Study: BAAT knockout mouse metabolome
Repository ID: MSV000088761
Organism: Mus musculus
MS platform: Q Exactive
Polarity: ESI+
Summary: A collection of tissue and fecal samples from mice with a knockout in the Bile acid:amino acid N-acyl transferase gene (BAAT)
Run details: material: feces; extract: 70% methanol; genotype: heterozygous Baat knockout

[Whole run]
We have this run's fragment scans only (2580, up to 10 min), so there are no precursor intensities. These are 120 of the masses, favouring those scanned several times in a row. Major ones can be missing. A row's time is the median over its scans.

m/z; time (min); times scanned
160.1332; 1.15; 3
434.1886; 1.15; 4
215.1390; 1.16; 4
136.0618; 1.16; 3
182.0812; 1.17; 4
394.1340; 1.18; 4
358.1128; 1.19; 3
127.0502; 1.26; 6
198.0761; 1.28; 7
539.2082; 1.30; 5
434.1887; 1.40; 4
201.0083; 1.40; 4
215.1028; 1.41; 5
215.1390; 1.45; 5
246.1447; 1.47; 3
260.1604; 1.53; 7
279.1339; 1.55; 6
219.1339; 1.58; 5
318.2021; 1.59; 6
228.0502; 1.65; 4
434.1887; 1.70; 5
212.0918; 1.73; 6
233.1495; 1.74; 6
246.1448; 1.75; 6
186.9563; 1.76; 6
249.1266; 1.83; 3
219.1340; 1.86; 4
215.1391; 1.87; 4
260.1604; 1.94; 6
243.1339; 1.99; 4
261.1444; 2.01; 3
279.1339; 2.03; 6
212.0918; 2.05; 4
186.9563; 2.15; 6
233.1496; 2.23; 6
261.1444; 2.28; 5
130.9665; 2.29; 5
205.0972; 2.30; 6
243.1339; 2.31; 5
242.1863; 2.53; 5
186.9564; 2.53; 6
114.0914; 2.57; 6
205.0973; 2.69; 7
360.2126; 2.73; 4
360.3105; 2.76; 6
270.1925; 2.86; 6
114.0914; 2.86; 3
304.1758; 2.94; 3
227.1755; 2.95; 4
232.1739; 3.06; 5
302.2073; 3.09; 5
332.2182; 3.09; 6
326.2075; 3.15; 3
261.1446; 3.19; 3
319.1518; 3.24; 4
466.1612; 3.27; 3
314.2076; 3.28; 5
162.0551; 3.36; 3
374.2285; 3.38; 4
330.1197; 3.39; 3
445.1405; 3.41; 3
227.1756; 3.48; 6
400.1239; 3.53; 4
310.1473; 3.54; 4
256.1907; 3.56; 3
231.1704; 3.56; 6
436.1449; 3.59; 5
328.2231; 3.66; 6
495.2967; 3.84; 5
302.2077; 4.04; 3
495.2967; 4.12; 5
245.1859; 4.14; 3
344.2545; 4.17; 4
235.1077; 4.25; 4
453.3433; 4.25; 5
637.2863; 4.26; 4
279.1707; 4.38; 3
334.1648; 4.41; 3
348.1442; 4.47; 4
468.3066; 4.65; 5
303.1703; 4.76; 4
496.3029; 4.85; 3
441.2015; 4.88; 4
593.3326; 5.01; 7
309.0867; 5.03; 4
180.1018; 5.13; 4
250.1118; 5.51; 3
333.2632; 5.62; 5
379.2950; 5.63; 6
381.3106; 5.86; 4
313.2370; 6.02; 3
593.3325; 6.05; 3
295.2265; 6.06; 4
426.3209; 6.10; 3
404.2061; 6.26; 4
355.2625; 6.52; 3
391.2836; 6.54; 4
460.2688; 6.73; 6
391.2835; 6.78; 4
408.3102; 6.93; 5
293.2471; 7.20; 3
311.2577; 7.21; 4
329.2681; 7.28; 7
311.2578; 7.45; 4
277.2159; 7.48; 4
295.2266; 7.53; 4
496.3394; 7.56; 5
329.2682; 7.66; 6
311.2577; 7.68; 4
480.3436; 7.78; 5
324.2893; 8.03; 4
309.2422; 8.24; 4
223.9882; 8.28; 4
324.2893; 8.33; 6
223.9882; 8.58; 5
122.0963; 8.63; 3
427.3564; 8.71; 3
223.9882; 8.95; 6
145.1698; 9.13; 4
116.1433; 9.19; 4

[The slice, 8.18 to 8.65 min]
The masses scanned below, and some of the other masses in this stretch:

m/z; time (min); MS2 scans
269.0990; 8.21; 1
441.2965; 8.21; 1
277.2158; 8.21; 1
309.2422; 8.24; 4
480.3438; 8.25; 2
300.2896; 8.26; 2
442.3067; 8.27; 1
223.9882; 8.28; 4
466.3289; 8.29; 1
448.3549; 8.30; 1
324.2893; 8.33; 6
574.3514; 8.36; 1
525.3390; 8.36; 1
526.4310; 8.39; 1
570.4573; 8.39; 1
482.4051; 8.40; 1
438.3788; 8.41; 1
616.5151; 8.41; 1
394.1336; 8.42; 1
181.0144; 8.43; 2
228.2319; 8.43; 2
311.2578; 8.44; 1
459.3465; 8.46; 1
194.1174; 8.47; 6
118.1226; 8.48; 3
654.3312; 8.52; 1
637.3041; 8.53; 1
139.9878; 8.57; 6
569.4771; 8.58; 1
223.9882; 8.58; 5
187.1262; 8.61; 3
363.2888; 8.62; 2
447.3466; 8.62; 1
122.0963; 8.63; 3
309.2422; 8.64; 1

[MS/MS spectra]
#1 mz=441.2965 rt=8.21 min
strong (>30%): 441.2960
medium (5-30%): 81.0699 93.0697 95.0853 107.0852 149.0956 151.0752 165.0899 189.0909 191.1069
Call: [M+Na]+ of C26H42O4; best candidate, uncertain: Maxacalcitol, C=C1C(=CC=C2CCCC3(C)C2CCC3C(C)OCCC(C)(C)O)CC(O)CC1O. This scan alone may not settle the call. Confidence 0.54.
Possible structures for C26H42O4 [M+Na]+ (probability): 0.54 Maxacalcitol, C=C1C(=CC=C2CCCC3(C)C2CCC3C(C)OCCC(C)(C)O)CC(O)CC1O; 0.07 CCC1C(=O)C2C3CCC(C(C)CCC(=O)O)C3(C)CCC2C2(C)CCC(O)CC12; 0.04 C=C1C(=CC=C2CCCC3(C)C2CCC3C(C)COCC(C)(C)O)CC(O)CC1O; 0.03 CC1OC(O)C2C1C(O)CC1C3(C)CCC4C(C)(C)CCCC4(C)C3CC(=O)C21C; 0.32 something else
Peak assignments: 441.2960 C26H42NaO4+ precursor; 191.1069 C12H15O2+; 189.0909 C12H13O2+; 151.0752 C9H11O2+; 149.0956 C10H13O+; 107.0852 C8H11+; 95.0853 C7H11+; 93.0697 C7H9+; 81.0699 C6H9+

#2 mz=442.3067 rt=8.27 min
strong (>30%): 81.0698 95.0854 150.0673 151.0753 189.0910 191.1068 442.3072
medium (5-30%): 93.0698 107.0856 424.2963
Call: Neutral losses: H2O to 424.2963. Formula candidates: C26H40N3O3+, score 0.80. If right, neutral C26H39N3O3, [M+H]+. Assuming C26H40N3O3+: assigned product ions: 424.2963 C26H38N3O2+, 191.1068 C12H15O2+, 189.0910 C12H13O2+, 151.0753 C9H11O2+, 107.0856 C8H11+, 95.0854 C7H11+, 93.0698 C7H9+, 81.0698 C6H9+. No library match.

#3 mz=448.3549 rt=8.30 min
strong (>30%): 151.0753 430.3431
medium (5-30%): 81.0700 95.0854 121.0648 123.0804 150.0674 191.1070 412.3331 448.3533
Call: Neutral losses: 2 H2O to 412.3331. Fragments with one fitting formula: 123.0804 C8H11O+, 121.0648 C8H9O+, 95.0854 C7H11+, 81.0700 C6H9+. Formula candidates: C24H51NO4P+, score 0.41. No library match.

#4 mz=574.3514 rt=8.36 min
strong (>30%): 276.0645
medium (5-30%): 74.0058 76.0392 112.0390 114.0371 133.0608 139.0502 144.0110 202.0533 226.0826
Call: Best ion formula, uncertain: C28H52N3O7S+. This ion alone may not settle the call. Confidence 0.52.
Peak assignments: 226.0826 C9H12N3O4+; 202.0533 C8H12NO3S+; 144.0110 C5H6NO2S+; 139.0502 C6H7N2O2+; 133.0608 C4H9N2O3+; 114.0371 C5H8NS+; 112.0390 C5H6NO2+; 76.0392 C2H6NO2+; 74.0058 C2H4NS+

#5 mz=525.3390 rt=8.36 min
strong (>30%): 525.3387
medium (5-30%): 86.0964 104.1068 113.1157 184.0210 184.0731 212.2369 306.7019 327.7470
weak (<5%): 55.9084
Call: Fragments with one fitting formula: 104.1068 C5H14NO+, 86.0964 C5H12N+. No formula scored well. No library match.

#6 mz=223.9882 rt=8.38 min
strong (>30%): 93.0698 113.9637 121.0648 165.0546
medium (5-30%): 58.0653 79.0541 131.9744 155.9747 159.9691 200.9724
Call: Likely inorganic or metal-containing ion. This scan alone may not settle the call. Confidence 0.78.

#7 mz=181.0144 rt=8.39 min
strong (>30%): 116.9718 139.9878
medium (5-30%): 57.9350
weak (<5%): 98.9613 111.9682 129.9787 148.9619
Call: Likely inorganic or metal-containing ion. Confidence 0.80.

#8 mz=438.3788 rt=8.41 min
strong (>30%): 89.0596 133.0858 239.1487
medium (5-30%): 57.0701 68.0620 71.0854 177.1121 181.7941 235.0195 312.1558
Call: Ion C23H52NO6+, likely [M+NH4]+ of C23H48O6; structure open. Confidence 0.87. Class: Organooxygen compounds.
Possible structures for C23H48O6 [M+NH4]+ (probability): 0.13 2-[2-[2-[2-(2-tridecoxyethoxy)ethoxy]ethoxy]ethoxy]ethanol, CCCCCCCCCCCCCOCCOCCOCCOCCOCCO; 0.08 CCCCCCCCCCCC(C)OCCOCCOCCOCCOCCO (in silico); 0.03 CCCCCCCC(CCCCC)OCCOCCOCCOCCOCCO; 0.76 something else
Peak assignments: 239.1487 C10H23O6+; 71.0854 C5H11+; 57.0701 C4H9+

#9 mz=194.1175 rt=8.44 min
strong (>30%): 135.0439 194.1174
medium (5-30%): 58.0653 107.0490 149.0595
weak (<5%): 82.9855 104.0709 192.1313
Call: [M]+ of C11H16NO2; best candidate, uncertain: (4-carboxyphenyl)methyl-trimethylazanium, C[N+](C)(C)Cc1ccc(C(=O)O)cc1. Confidence 0.56.
Possible structures for C11H16NO2 [M]+ (probability): 0.56 (4-carboxyphenyl)methyl-trimethylazanium, C[N+](C)(C)Cc1ccc(C(=O)O)cc1; 0.06 (3-carboxyphenyl)methyl-trimethylazanium, C[N+](C)(C)Cc1cccc(C(=O)O)c1; 0.38 something else
Peak assignments: 194.1174 C11H16NO2+ precursor; 149.0595 C9H9O2+; 135.0439 C8H7O2+; 107.0490 C7H7O+; 104.0709 C4H10NO2+; 58.0653 C3H8N+

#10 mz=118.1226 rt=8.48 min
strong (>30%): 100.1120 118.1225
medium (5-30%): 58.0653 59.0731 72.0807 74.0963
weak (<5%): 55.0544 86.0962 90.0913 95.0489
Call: [M+H]+ of C6H15NO; best candidate, uncertain: N,N-Diethylethanolamine, CCN(CC)CCO. Confidence 0.60. Class: Organonitrogen compounds.
Possible structures for C6H15NO [M+H]+ (probability): 0.60 N,N-Diethylethanolamine, CCN(CC)CCO; 0.40 something else
Peak assignments: 118.1225 C6H16NO+ precursor; 100.1120 C6H14N+; 86.0962 C5H12N+; 74.0963 C4H12N+; 72.0807 C4H10N+; 58.0653 C3H8N+; 55.0544 C4H7+

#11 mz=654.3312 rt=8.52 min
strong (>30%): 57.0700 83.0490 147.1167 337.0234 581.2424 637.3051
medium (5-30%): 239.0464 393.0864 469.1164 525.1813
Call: [M+NH4]+ of C33H50O8P2; best candidate, uncertain: CC(C)(C)c1ccc(OP2(=O)OCC3(CO2)COP(=O)(Oc2ccc(C(C)(C)C)cc2C(C)(C)C)OC3)c(C(C)(C)C)c1. Confidence 0.51.
Possible structures for C33H50O8P2 [M+NH4]+ (probability): 0.51 CC(C)(C)c1ccc(OP2(=O)OCC3(CO2)COP(=O)(Oc2ccc(C(C)(C)C)cc2C(C)(C)C)OC3)c(C(C)(C)C)c1; 0.49 something else
Peak assignments: 637.3051 C33H51O8P2+; 581.2424 C29H43O8P2+; 525.1813 C25H35O8P2+; 469.1164 C21H27O8P2+; 393.0864 C15H23O8P2+; 337.0234 C11H15O8P2+; 239.0464 C11H12O4P+; 147.1167 C11H15+; 83.0490 C5H7O+; 57.0700 C4H9+

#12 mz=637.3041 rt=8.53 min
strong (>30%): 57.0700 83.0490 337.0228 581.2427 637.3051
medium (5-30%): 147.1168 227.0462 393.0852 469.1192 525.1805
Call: Appears at about the same time as scan 11, and together they fit one molecule, C33H50O8P2, as [M+NH4]+ there and [M+H]+ here. So this ion is probably C33H51O8P2+.
Peak assignments: 637.3051 C33H51O8P2+ precursor; 581.2427 C29H43O8P2+; 525.1805 C25H35O8P2+; 393.0852 C15H23O8P2+; 337.0228 C11H15O8P2+; 227.0462 C10H12O4P+; 147.1168 C11H15+; 83.0490 C5H7O+; 57.0700 C4H9+

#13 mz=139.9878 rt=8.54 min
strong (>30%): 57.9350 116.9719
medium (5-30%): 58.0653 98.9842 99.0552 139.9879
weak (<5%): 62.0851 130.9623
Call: Likely inorganic or metal-containing ion. This scan alone may not settle the call. Confidence 0.78.

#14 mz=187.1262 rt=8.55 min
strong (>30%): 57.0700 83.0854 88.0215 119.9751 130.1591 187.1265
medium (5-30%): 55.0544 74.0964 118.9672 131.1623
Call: [M+H]+ of C9H18N2S; best candidate, uncertain: 3-cyclohexyl-1,1-dimethylthiourea, CN(C)C(=S)NC1CCCCC1. This scan alone may not settle the call. Confidence 0.69.
Possible structures for C9H18N2S [M+H]+ (probability): 0.69 3-cyclohexyl-1,1-dimethylthiourea, CN(C)C(=S)NC1CCCCC1; 0.31 something else
Peak assignments: 187.1265 C9H19N2S+ precursor; 88.0215 C3H6NS+; 83.0854 C6H11+; 74.0964 C4H12N+; 57.0700 C4H9+; 55.0544 C4H7+

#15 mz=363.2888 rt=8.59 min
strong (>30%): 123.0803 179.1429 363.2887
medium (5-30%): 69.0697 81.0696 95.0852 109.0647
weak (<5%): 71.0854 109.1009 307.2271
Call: [M+H]+ of C23H38O3; a weak lead is methyl 11-(3,4-dimethyl-5-pentylfuran-2-yl)undec-10-enoate, CCCCCc1oc(C=CCCCCCCCCC(=O)OC)c(C)c1C or something close to it. Confidence 0.57. Class: Fatty Acyls.
Peak assignments: 363.2887 C23H39O3+ precursor; 307.2271 C19H31O3+; 179.1429 C12H19O+; 123.0803 C8H11O+; 109.1009 C8H13+; 109.0647 C7H9O+; 95.0852 C7H11+; 81.0696 C6H9+; 71.0854 C5H11+; 69.0697 C5H9+

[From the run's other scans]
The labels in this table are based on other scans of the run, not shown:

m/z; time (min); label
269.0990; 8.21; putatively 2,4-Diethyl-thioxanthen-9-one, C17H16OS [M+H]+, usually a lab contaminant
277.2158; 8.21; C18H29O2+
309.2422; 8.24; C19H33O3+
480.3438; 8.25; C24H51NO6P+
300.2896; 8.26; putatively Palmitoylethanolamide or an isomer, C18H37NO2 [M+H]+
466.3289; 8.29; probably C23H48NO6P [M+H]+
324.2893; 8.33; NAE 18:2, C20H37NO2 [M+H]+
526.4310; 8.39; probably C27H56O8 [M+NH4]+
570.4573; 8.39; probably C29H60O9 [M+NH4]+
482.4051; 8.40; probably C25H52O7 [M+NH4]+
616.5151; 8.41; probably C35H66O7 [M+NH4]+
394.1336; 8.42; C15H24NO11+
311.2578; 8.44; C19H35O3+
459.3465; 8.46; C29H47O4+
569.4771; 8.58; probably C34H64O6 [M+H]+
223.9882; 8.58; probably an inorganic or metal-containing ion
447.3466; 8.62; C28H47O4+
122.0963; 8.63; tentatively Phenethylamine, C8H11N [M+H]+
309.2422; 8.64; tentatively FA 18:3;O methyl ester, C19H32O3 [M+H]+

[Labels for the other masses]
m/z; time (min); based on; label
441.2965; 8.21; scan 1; tentatively Maxacalcitol, C26H42O4 [M+Na]+
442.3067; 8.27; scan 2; unassigned
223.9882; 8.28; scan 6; probably an inorganic or metal-containing ion
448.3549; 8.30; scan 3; unassigned
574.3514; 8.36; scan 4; tentatively C28H52N3O7S+
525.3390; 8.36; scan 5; unassigned
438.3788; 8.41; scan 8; probably C23H48O6 [M+NH4]+
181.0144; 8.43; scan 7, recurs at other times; probably an inorganic or metal-containing ion (perhaps background, or a peak's tail)
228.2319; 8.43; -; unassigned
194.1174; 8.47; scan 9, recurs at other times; tentatively (4-carboxyphenyl)methyl-trimethylazanium, C11H16NO2 [M]+, usually a lab contaminant (perhaps background, or a peak's tail)
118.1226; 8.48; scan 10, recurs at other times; tentatively N,N-Diethylethanolamine, C6H15NO [M+H]+, usually a lab contaminant (perhaps background, or a peak's tail)
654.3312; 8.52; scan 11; tentatively CC(C)(C)c1ccc(OP2(=O)OCC3(CO2)COP(=O)(Oc2ccc(C(C)(C)C)cc2C(C)(C)C)OC3)c(C(C)(C)C)c1, C33H50O8P2 [M+NH4]+, usually a lab contaminant
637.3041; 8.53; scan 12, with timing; probably [M+H]+ of the molecule that gives 654.3312 (C33H50O8P2), usually a lab contaminant
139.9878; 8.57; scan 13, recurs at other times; probably an inorganic or metal-containing ion (perhaps background, or a peak's tail)
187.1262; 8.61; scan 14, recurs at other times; tentatively 3-cyclohexyl-1,1-dimethylthiourea, C9H18N2S [M+H]+ (perhaps background, or a peak's tail)
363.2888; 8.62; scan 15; tentatively methyl 11-(3,4-dimethyl-5-pentylfuran-2-yl)undec-10-enoate or an isomer, C23H38O3 [M+H]+

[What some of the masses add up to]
- At 8.52 min, 2 masses probably come from one molecule, tentatively CC(C)(C)c1ccc(OP2(=O)OCC3(CO2)COP(=O)(Oc2ccc(C(C)(C)C)cc2C(C)(C)C)OC3)c(C(C)(C)C)c1 (C33H50O8P2), usually a lab contaminant: 654.3312 [M+NH4]+ and 637.3041 [M+H]+.